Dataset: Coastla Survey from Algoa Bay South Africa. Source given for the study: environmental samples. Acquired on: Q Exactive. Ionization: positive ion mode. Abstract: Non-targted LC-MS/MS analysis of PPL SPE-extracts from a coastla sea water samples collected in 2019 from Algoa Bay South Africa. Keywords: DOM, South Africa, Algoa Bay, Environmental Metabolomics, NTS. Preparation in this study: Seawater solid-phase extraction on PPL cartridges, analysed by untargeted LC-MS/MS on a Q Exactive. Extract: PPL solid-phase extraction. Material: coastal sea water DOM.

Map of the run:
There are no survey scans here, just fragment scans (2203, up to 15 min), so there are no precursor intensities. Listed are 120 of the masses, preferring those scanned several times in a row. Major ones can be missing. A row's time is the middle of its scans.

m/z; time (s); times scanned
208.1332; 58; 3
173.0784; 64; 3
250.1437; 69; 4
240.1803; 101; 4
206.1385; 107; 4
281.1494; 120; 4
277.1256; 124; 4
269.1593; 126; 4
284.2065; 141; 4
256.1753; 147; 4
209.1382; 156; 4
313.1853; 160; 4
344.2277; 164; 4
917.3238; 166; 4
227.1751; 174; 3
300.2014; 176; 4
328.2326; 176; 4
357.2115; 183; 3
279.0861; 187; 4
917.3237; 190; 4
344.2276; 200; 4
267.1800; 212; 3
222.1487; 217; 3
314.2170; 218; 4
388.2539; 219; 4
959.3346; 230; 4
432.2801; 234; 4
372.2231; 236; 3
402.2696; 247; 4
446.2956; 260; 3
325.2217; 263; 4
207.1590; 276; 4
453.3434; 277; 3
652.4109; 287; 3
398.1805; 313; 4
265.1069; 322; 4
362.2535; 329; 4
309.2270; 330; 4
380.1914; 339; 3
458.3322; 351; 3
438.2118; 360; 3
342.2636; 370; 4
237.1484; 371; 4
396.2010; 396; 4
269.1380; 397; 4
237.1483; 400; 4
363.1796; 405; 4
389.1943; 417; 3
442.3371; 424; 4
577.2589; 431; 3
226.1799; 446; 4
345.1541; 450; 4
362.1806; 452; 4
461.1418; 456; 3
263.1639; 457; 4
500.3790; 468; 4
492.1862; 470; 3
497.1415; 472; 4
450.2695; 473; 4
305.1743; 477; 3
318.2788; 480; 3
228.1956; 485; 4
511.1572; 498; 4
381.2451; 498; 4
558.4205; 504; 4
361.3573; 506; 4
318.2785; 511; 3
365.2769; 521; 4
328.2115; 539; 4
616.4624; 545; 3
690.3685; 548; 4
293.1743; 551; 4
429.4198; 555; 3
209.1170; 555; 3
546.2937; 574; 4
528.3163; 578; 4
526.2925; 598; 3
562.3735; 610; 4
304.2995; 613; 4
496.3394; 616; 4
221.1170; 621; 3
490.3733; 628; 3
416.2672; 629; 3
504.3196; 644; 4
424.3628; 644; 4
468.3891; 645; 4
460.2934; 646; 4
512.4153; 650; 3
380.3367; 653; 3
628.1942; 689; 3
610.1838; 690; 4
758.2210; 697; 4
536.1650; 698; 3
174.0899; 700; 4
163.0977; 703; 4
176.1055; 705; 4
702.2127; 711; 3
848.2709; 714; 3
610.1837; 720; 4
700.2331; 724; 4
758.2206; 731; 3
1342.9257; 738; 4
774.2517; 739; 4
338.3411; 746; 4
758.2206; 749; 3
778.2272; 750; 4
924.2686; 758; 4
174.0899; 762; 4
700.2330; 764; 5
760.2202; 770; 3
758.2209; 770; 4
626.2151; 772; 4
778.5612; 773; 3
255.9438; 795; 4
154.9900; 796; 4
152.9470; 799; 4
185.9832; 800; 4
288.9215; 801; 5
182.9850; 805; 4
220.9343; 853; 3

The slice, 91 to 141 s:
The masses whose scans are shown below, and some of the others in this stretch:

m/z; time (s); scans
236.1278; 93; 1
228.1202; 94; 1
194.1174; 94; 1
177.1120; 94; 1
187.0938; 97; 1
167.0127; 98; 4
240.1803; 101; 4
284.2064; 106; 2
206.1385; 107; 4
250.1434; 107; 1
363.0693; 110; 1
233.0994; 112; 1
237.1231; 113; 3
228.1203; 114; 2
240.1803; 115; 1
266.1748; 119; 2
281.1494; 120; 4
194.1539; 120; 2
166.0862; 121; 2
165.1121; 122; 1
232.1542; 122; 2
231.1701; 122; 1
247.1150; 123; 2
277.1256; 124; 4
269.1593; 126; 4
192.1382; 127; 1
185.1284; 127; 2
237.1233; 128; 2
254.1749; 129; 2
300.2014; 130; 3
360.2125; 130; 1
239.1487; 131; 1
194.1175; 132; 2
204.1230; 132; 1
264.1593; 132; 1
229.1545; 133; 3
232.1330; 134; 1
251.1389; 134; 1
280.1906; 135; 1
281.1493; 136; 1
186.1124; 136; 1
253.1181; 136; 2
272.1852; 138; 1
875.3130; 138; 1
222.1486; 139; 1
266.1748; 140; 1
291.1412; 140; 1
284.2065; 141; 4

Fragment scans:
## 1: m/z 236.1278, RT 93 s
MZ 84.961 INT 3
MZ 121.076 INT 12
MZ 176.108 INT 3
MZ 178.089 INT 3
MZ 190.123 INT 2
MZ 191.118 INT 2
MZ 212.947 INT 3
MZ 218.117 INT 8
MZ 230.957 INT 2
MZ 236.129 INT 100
Composition C13H18NO3+; not identified further.

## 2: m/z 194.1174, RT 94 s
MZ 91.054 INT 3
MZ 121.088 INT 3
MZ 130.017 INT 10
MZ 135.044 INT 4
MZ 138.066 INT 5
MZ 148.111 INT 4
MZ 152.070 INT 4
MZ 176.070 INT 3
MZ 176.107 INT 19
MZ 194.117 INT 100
Composition C11H16NO2+; not identified further. Estimated probability 0.98.
Peak assignments:
- 194.117: precursor
- 176.107: C11H14NO+ loss of H2O
- 152.070: C8H10NO2+ loss of C3H6
- 135.044: C8H7O2+ loss of C3H9N
- 121.088: C8H11N+•
- 91.054: C7H7+

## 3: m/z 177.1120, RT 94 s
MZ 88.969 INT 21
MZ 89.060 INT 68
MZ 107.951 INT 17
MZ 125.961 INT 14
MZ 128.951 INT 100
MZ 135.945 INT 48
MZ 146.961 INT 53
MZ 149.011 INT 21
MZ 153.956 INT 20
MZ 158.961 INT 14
Composition C8H17O4+; not identified further. Much of the strong signal is not assigned to this ion.

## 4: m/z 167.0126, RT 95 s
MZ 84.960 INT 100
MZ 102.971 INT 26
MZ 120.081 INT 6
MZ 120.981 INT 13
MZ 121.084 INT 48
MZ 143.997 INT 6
Likely inorganic or metal-containing ion. A better scan would help confirm this. Estimated probability 0.78.

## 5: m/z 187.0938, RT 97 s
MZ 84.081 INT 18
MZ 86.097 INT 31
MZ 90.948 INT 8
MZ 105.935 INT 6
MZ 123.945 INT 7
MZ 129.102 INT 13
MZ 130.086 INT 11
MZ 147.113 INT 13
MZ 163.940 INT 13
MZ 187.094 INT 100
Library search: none. No confident formula. Low-mass fragments fit 130.086 C6H12NO2+, 129.102 C6H13N2O+.

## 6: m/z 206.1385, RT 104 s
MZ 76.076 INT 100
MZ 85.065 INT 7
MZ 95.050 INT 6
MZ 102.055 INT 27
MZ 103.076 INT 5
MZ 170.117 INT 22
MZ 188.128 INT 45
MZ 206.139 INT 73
Neutral formula C9H19NO4 ([M+H]+); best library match Dexpanthenol, SMILES N(CCCO)C(=O)C(O)C(C)(C)CO. (Lipids and lipid-like molecules > Fatty Acyls).
Peak assignments:
- 206.139: precursor
- 188.128: C9H18NO3+ loss of H2O
- 170.117: C9H16NO2+ loss of 2 H2O
- 103.076: C5H11O2+
- 102.055: C4H8NO2+
- 95.050: C6H7O+
- 85.065: C5H9O+
- 76.076: C3H10NO+

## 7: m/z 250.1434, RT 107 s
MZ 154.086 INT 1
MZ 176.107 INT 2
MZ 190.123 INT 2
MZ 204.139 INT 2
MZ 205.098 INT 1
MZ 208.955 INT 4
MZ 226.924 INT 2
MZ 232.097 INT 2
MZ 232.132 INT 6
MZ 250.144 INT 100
Composition C14H20NO3+; not identified further.

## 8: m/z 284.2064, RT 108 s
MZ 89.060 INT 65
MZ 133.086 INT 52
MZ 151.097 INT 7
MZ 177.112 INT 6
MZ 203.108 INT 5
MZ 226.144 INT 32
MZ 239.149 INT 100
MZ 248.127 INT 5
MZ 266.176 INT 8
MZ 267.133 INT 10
C12H30NO6+; most likely C12H26O6 as [M+NH4]+. No structure assigned. Estimated probability 0.88. Likely class: Organooxygen compounds.
Ranked candidates for C12H26O6 [M+NH4]+:
- 3,6,9,12,15-Pentaoxaheptadecan-1-ol, CCOCCOCCOCCOCCOCCO, p=0.41
- other, p=0.59
Peak assignments:
- 239.149: C10H23O6+ loss of C2H7N
- 151.097: C6H15O4+
- 133.086: C6H13O3+
- 89.060: C4H9O2+

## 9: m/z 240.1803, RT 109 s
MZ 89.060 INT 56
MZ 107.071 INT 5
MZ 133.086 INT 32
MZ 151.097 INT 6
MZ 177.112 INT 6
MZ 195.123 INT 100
[M+NH4]+ of C10H22O5, probably 3,6,9,12-Tetraoxatetradecan-1-ol, CCOCCOCCOCCOCCO. Estimated probability 0.73. Likely class: Organooxygen compounds.
Ranked candidates for C10H22O5 [M+NH4]+:
- 3,6,9,12-Tetraoxatetradecan-1-ol, CCOCCOCCOCCOCCO, p=0.73
- other, p=0.27
Peak assignments:
- 195.123: C8H19O5+ loss of C2H7N
- 177.112: C8H17O4+
- 151.097: C6H15O4+ loss of C4H11NO
- 107.071: C4H11O3+
- 89.060: C4H9O2+

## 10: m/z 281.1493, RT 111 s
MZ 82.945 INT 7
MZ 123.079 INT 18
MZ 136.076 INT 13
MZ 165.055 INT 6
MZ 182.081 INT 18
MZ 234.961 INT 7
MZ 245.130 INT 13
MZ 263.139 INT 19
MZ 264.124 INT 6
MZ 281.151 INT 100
C14H21N2O4+; most likely C14H20N2O4 as [M+H]+. No structure assigned. Estimated probability 0.83.
Ranked candidates for C14H20N2O4 [M+H]+:
- 2-(5-aminopentanoylamino)-3-(4-hydroxyphenyl)propanoic acid, NCCCCC(=O)NC(Cc1ccc(O)cc1)C(=O)O, p=0.15
- CC(C)(CN)C(=O)NC(Cc1ccc(O)cc1)C(=O)O, p=0.09
- CCCC(N)C(=O)NC(Cc1ccc(O)cc1)C(=O)O, p=0.05
- 2-(3-aminopentanoylamino)-3-(4-hydroxyphenyl)propanoic acid, CCC(N)CC(=O)NC(Cc1ccc(O)cc1)C(=O)O, p=0.04
- Val-Tyr, CC(C)C(N)C(=O)NC(Cc1ccc(O)cc1)C(=O)O, p=0.04
- other, p=0.63
Peak assignments:
- 281.151: precursor
- 264.124: C14H18NO4+ loss of NH3
- 182.081: C9H12NO3+ loss of C5H9NO
- 165.055: C9H9O3+
- 136.076: C8H10NO+

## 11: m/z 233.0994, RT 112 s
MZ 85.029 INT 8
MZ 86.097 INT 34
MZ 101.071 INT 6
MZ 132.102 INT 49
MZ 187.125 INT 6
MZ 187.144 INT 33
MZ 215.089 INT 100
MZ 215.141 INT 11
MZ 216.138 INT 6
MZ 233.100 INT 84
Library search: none. No confident formula. Precursor loses H2O to 215.089. Low-mass fragments fit 101.071 C4H9N2O+.

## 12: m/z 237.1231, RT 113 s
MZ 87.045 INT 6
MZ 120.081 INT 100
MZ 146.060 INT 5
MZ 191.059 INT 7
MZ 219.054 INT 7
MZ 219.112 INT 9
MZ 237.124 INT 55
C12H17N2O3+; most likely C12H16N2O3 as [M+H]+. No structure assigned. Estimated probability 0.92. Likely class: Carboxylic acids and derivatives.
Peak assignments:
- 237.124: precursor
- 146.060: C9H8NO+ loss of C3H9NO2
- 120.081: C8H10N+
- 87.045: C4H7O2+

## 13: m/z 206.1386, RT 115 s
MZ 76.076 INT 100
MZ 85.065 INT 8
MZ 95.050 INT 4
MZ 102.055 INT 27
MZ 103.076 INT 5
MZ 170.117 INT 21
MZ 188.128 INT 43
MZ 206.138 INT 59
[M+H]+ of Dexpanthenol (C9H19NO4); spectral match. CC(C)(CO)C(O)C(=O)NCCCO Stereochemistry is not determined. Belongs to Fatty Acyls.
Peak assignments:
- 206.138: precursor
- 188.128: C9H18NO3+ loss of H2O
- 170.117: C9H16NO2+ loss of 2 H2O
- 103.076: C5H11O2+
- 102.055: C4H8NO2+
- 95.050: C6H7O+
- 85.065: C5H9O+
- 76.076: C3H10NO+

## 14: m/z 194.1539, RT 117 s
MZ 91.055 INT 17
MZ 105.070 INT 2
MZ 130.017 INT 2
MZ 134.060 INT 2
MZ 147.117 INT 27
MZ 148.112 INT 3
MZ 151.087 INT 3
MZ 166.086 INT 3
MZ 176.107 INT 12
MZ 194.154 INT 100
C12H20NO+; most likely C12H19NO as [M+H]+. No structure assigned. Estimated probability 0.87.
Peak assignments:
- 194.154: precursor
- 148.112: C10H14N+ loss of C2H6O
- 147.117: C11H15+ loss of CH5NO
- 105.070: C8H9+ loss of C4H11NO
- 91.055: C7H7+

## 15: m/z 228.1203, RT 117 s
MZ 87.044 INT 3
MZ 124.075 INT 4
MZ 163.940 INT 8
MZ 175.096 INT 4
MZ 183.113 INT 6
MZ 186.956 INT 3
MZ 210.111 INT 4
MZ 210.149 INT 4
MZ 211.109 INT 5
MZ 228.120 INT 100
Composition C9H19NNaO4+; not identified further. This ion alone may not settle the call.

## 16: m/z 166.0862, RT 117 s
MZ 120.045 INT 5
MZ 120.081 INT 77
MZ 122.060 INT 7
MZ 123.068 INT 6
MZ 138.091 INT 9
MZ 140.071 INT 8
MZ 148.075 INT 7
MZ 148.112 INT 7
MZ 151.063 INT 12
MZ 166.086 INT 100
Composition C9H12NO2+; not identified further. Estimated probability 1.00.
Peak assignments:
- 166.086: precursor
- 151.063: C8H9NO2+•
- 148.075: C9H10NO+ loss of H2O
- 140.071: C7H10NO2+ loss of C2H2
- 138.091: C8H12NO+ loss of CO
- 122.060: C7H8NO+ loss of C2H4O
- 120.081: C8H10N+ loss of CH2O2
- 120.045: C7H6NO+ loss of C2H6O

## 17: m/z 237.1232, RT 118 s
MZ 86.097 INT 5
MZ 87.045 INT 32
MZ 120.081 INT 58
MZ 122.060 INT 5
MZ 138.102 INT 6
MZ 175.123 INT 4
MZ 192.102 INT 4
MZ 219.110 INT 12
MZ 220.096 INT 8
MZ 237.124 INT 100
C12H17N2O3+; most likely C12H16N2O3 as [M+H]+. No structure assigned. Estimated probability 0.76.
Peak assignments:
- 237.124: precursor
- 220.096: C12H14NO3+ loss of NH3
- 192.102: C11H14NO2+ loss of CH3NO
- 175.123: C11H15N2+ loss of CH2O3
- 122.060: C7H8NO+
- 120.081: C8H10N+
- 87.045: C4H7O2+
- 86.097: C5H12N+

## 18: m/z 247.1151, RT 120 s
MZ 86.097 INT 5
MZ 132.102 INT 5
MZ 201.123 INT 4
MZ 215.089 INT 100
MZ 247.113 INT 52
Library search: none. Candidate ion formulas, none certain: C15H19OS+ 0.16. Precursor loses CH4O to 215.089.

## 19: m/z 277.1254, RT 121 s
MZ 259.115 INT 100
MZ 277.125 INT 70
Level 4: C16H20O2S | [M+H]+.
Peak assignments:
- 277.125: precursor
- 259.115: C16H19OS+ loss of H2O

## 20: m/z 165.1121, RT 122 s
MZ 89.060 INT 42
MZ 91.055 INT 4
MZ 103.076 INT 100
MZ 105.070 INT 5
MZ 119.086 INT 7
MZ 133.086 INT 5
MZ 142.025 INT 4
[M+H]+ of C7H16O4; a weak lead is Triethylene glycol monomethyl ether, COCCOCCOCCO or something close to it. Estimated probability 0.51.
Ranked candidates for C7H16O4 [M+H]+:
- Triethylene glycol monomethyl ether, COCCOCCOCCO, p=0.10
- other, p=0.90
Peak assignments:
- 133.086: C6H13O3+ loss of CH4O
- 103.076: C5H11O2+ loss of C2H6O2
- 89.060: C4H9O2+ loss of C3H8O2

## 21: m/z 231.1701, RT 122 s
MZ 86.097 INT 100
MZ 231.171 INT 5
[M+H]+ of C11H22N2O3; a weak lead is H-Ile-Val-OH, CCC(C)C(N)C(=O)NC(C(=O)O)C(C)C or something close to it. Estimated probability 0.52. Likely class: Carboxylic acids and derivatives.
Peak assignments:
- 231.171: precursor
- 86.097: C5H12N+

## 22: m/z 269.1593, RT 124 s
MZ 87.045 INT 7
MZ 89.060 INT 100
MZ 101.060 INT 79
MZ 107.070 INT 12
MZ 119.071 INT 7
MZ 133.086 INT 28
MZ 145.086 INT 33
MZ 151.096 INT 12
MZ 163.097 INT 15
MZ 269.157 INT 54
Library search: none. Candidate ion formulas, none certain: C11H25O7+ 0.86. If right, neutral C11H24O7, [M+H]+. Under C11H25O7+: assigned product ions: 163.097 C7H15O4+, 151.096 C6H15O4+, 145.086 C7H13O3+, 133.086 C6H13O3+, 119.071 C5H11O3+, 107.070 C4H11O3+, 101.060 C5H9O2+, 89.060 C4H9O2+, 87.045 C4H7O2+.

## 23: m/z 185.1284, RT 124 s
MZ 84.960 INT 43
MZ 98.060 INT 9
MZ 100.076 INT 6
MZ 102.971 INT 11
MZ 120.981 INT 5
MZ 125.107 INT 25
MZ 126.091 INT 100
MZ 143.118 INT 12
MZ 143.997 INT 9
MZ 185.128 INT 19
C9H17N2O2+; most likely C9H16N2O2 as [M+H]+. No structure assigned. Estimated probability 0.93.
Ranked candidates for C9H16N2O2 [M+H]+:
- N-[3-(2-oxopyrrolidin-1-yl)propyl]acetamide, CC(=O)NCCCN1CCCC1=O, p=0.49
- other, p=0.51
Peak assignments:
- 185.128: precursor
- 143.118: C7H15N2O+ loss of C2H2O
- 126.091: C7H12NO+ loss of C2H5NO
- 125.107: C7H13N2+ loss of C2H4O2
- 100.076: C5H10NO+ loss of C4H7NO
- 98.060: C5H8NO+ loss of C4H9NO

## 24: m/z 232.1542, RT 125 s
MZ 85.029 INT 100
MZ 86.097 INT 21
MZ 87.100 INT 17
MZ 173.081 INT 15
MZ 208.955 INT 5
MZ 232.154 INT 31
[M+H]+ of CAR 4:0, C11H21NO4 (rule-based lipid annotation). Branching and the place of the chain on the backbone are not determined.
Peak assignments:
- 232.154: precursor
- 173.081: C8H13O4+ loss of C3H9N
- 86.097: C5H12N+
- 85.029: C4H5O2+

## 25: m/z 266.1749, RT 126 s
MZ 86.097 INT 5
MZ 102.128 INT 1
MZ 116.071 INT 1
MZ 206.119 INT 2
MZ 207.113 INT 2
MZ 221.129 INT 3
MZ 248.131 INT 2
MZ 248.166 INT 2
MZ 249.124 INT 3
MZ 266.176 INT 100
C15H24NO3+; most likely C15H23NO3 as [M+H]+. No structure assigned. Estimated probability 0.82.
Peak assignments:
- 266.176: precursor
- 248.166: C15H22NO2+ loss of H2O
- 206.119: C12H16NO2+ loss of C3H8O
- 116.071: C5H10NO2+
- 102.128: C6H16N+
- 86.097: C5H12N+

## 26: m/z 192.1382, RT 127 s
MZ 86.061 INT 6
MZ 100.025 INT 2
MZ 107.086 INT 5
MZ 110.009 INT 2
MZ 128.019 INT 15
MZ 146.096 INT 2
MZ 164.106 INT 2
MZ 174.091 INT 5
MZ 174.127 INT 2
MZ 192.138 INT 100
Ion formula probably C12H18NO+.

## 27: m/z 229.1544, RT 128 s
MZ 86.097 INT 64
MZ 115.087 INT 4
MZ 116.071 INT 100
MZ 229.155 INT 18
[M+H]+ of C11H20N2O3; a weak lead is H-Ile-Pro-OH, CCC(C)C(N)C(=O)N1CCCC1C(=O)O or something close to it. Estimated probability 0.51. Likely class: Carboxylic acids and derivatives.
Ranked candidates for C11H20N2O3 [M+H]+:
- H-Ile-Pro-OH, CCC(C)C(N)C(=O)N1CCCC1C(=O)O, p=0.18
- Leucylproline, CC(C)CC(N)C(=O)N1CCCC1C(=O)O, p=0.14
- other, p=0.68
Peak assignments:
- 229.155: precursor
- 116.071: C5H10NO2+
- 115.087: C5H11N2O+
- 86.097: C5H12N+

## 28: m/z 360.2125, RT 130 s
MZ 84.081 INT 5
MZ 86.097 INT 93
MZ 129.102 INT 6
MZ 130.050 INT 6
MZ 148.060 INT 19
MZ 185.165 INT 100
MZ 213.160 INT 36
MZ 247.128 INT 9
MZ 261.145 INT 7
C16H30N3O6+; most likely C16H29N3O6 as [M+H]+. No structure assigned. Estimated probability 1.00. Likely class: Polypeptides.
Ranked candidates for C16H29N3O6 [M+H]+:
- Leu-Val-Glu, CC(C)CC(N)C(=O)NC(C(=O)NC(CCC(=O)O)C(=O)O)C(C)C, p=0.18
- Ile-Val-Glu, CCC(C)C(N)C(=O)NC(C(=O)NC(CCC(=O)O)C(=O)O)C(C)C, p=0.09
- Val-Leu-Glu, CC(C)CC(NC(=O)C(N)C(C)C)C(=O)NC(CCC(=O)O)C(=O)O, p=0.04
- other, p=0.69
Peak assignments:
- 261.145: C11H21N2O5+ loss of C5H9NO
- 247.128: C10H19N2O5+
- 213.160: C11H21N2O2+
- 185.165: C10H21N2O+
- 148.060: C5H10NO4+
- 130.050: C5H8NO3+
- 129.102: C6H13N2O+
- 86.097: C5H12N+
- 84.081: C5H10N+

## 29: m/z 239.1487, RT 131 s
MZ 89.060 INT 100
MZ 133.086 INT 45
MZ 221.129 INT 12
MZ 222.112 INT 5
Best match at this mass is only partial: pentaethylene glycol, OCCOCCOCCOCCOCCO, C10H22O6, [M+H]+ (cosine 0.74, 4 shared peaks). Candidate ion formulas, none certain: C10H23O6+ 0.82. If right, neutral C10H22O6, [M+H]+. Under C10H23O6+: assigned product ions: 133.086 C6H13O3+, 89.060 C4H9O2+.

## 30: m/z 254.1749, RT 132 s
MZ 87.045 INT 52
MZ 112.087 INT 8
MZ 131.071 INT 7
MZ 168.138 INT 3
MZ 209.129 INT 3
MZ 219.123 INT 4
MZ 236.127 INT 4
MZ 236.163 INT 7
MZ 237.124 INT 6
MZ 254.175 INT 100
Composition C14H24NO3+; not identified further. Estimated probability 0.98.
Peak assignments:
- 254.175: precursor
- 168.138: C10H18NO+ loss of C4H6O2
- 131.071: C6H11O3+
- 87.045: C4H7O2+

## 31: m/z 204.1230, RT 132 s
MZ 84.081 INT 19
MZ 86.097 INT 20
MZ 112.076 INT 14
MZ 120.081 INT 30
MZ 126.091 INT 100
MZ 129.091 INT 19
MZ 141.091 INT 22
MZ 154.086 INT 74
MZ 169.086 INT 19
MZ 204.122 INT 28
Composition C9H18NO4+; not identified further. Estimated probability 1.00.
Peak assignments:
- 204.122: precursor
- 169.086: C9H13O3+ loss of H2O + NH3
- 154.086: C8H12NO2+
- 141.091: C8H13O2+ loss of CH5NO2
- 129.091: C7H13O2+ loss of C2H5NO2

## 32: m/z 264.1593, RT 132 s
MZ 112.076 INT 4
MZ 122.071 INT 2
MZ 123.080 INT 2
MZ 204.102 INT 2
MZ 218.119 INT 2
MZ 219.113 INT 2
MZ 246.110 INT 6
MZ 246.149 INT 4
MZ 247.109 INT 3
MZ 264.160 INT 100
C15H22NO3+; most likely C15H21NO3 as [M+H]+. No structure assigned. Estimated probability 0.81.
Peak assignments:
- 264.160: precursor
- 246.149: C15H20NO2+ loss of H2O
- 218.119: C13H16NO2+ loss of C2H6O
- 204.102: C12H14NO2+ loss of C3H8O
- 123.080: C8H11O+
- 112.076: C6H10NO+

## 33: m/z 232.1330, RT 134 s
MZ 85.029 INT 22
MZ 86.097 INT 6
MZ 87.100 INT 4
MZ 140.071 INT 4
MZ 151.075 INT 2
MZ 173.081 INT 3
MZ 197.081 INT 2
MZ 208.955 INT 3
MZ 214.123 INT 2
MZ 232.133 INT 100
Composition C14H18NO2+; not identified further. Estimated probability 0.98.
Peak assignments:
- 232.133: precursor
- 214.123: C14H16NO+ loss of H2O
- 151.075: C9H11O2+ loss of C5H7N
- 140.071: C7H10NO2+ loss of C7H8
- 86.097: C5H12N+
- 85.029: C4H5O2+

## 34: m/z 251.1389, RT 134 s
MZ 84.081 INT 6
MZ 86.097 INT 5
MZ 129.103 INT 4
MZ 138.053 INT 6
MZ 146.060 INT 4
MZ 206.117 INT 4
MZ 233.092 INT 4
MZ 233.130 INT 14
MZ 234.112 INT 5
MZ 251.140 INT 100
C13H19N2O3+; most likely C13H18N2O3 as [M+H]+. No structure assigned. Estimated probability 0.72.
Peak assignments:
- 251.140: precursor
- 234.112: C13H16NO3+ loss of NH3
- 233.130: C13H17N2O2+ loss of H2O
- 146.060: C9H8NO+
- 129.103: C6H13N2O+
- 86.097: C5H12N+
- 84.081: C5H10N+

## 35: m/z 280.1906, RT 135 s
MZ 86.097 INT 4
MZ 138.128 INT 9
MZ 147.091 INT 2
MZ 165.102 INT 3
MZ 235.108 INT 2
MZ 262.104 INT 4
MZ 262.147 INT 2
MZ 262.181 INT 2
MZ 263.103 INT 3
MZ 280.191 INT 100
C16H26NO3+; most likely C16H25NO3 as [M+H]+. No structure assigned. Estimated probability 0.84.
Peak assignments:
- 280.191: precursor
- 262.181: C16H24NO2+ loss of H2O
- 138.128: C9H16N+
- 86.097: C5H12N+

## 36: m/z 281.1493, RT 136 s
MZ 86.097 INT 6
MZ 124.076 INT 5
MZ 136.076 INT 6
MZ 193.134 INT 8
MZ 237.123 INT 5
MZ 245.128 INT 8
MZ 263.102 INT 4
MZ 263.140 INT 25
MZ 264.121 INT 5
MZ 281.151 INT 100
Composition C14H21N2O4+; not identified further. Estimated probability 0.91.
Peak assignments:
- 281.151: precursor
- 263.140: C14H19N2O3+ loss of H2O
- 245.128: C14H17N2O2+ loss of 2 H2O
- 193.134: C11H17N2O+ loss of C3H4O3
- 136.076: C8H10NO+
- 124.076: C7H10NO+
- 86.097: C5H12N+

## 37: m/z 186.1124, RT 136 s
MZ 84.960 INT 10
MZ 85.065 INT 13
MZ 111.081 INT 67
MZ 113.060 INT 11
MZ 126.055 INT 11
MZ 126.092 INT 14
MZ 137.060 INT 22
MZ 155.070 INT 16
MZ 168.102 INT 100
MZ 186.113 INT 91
Composition C9H16NO3+; not identified further. Estimated probability 1.00.
Peak assignments:
- 186.113: precursor
- 168.102: C9H14NO2+ loss of H2O
- 155.070: C8H11O3+ loss of CH5N
- 137.060: C8H9O2+
- 126.092: C7H12NO+ loss of C2H4O2
- 126.055: C6H8NO2+ loss of C3H8O
- 113.060: C6H9O2+ loss of C3H7NO
- 111.081: C7H11O+ loss of C2H5NO2
- 85.065: C5H9O+

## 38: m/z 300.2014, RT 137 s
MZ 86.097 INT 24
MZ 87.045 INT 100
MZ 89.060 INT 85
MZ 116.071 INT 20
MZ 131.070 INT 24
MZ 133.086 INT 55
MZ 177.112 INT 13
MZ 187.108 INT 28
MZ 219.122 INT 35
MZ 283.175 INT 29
Composition C12H30NO7+; not identified further. Estimated probability 1.00. Likely class: Organooxygen compounds.
Peak assignments:
- 283.175: C12H27O7+ loss of NH3
- 219.122: C10H19O5+
- 133.086: C6H13O3+
- 131.070: C6H11O3+
- 89.060: C4H9O2+
- 87.045: C4H7O2+

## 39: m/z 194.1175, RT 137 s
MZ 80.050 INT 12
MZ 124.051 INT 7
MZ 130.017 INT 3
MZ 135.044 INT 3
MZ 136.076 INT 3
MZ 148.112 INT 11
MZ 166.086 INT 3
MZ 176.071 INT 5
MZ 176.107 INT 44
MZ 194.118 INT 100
C11H16NO2+; most likely C11H15NO2 as [M+H]+. No structure assigned. Estimated probability 0.89.
Peak assignments:
- 194.118: precursor
- 176.107: C11H14NO+ loss of H2O
- 166.086: C9H12NO2+ loss of C2H4
- 148.112: C10H14N+ loss of CH2O2
- 136.076: C8H10NO+ loss of C3H6O
- 135.044: C8H7O2+ loss of C3H9N
- 80.050: C5H6N+

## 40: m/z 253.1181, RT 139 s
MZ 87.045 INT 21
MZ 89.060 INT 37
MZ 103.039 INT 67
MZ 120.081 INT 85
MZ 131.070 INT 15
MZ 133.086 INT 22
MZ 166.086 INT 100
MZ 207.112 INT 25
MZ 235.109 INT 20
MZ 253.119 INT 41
[M+H]+ of C12H16N2O4; a weak lead is Ser-phe, NC(CO)C(=O)NC(Cc1ccccc1)C(=O)O or something close to it. Estimated probability 0.58. Likely class: Carboxylic acids and derivatives.
Peak assignments:
- 253.119: precursor
- 235.109: C12H15N2O3+ loss of H2O
- 166.086: C9H12NO2+ loss of C3H5NO2
- 133.086: C6H13O3+
- 131.070: C6H11O3+
- 120.081: C8H10N+
- 103.039: C4H7O3+
- 89.060: C4H9O2+
- 87.045: C4H7O2+

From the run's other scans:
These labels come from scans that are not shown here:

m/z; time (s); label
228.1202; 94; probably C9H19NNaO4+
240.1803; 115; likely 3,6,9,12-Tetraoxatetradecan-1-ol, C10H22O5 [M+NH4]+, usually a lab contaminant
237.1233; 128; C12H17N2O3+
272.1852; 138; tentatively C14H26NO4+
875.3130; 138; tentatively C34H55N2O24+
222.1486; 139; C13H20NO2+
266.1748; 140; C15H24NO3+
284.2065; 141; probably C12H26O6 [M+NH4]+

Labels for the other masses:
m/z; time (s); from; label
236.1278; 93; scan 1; probably C13H18NO3+
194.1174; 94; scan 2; C11H16NO2+
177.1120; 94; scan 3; probably C8H17O4+ (the spectrum may be mixed)
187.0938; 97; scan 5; unlabelled
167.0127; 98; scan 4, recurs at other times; probably an inorganic or metal-containing ion (perhaps background, or a peak's tail)
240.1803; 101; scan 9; likely 3,6,9,12-Tetraoxatetradecan-1-ol, C10H22O5 [M+NH4]+, usually a lab contaminant
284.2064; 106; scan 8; probably C12H26O6 [M+NH4]+
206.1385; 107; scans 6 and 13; putatively Dexpanthenol, C9H19NO4 [M+H]+
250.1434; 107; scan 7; probably C14H20NO3+
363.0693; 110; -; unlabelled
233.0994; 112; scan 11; unlabelled
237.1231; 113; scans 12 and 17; probably C12H16N2O3 [M+H]+
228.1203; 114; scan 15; probably C9H19NNaO4+
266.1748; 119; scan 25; probably C15H23NO3 [M+H]+
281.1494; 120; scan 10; probably C14H20N2O4 [M+H]+
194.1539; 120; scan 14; probably C12H19NO [M+H]+
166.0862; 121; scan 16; C9H12NO2+
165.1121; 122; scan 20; tentatively Triethylene glycol monomethyl ether or an isomer, C7H16O4 [M+H]+, usually a lab contaminant
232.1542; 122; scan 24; CAR 4:0, C11H21NO4 [M+H]+
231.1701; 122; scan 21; tentatively H-Ile-Val-OH or an isomer, C11H22N2O3 [M+H]+
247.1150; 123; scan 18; unlabelled
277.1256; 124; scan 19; probably C16H20O2S [M+H]+
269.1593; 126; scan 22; unlabelled
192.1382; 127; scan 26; tentatively C12H18NO+
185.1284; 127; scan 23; probably C9H16N2O2 [M+H]+
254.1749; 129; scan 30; C14H24NO3+
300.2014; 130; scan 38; C12H30NO7+, in a PEG-type series, so probably a contaminant
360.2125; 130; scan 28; probably C16H29N3O6 [M+H]+
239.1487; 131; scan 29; unlabelled
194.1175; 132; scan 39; probably C11H15NO2 [M+H]+
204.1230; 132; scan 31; C9H18NO4+
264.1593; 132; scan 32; probably C15H21NO3 [M+H]+
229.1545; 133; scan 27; tentatively H-Ile-Pro-OH or an isomer, C11H20N2O3 [M+H]+
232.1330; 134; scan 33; C14H18NO2+
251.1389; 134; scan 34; probably C13H18N2O3 [M+H]+
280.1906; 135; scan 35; probably C16H25NO3 [M+H]+
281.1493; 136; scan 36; C14H21N2O4+
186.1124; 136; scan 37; C9H16NO3+
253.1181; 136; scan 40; tentatively Ser-phe or an isomer, C12H16N2O4 [M+H]+
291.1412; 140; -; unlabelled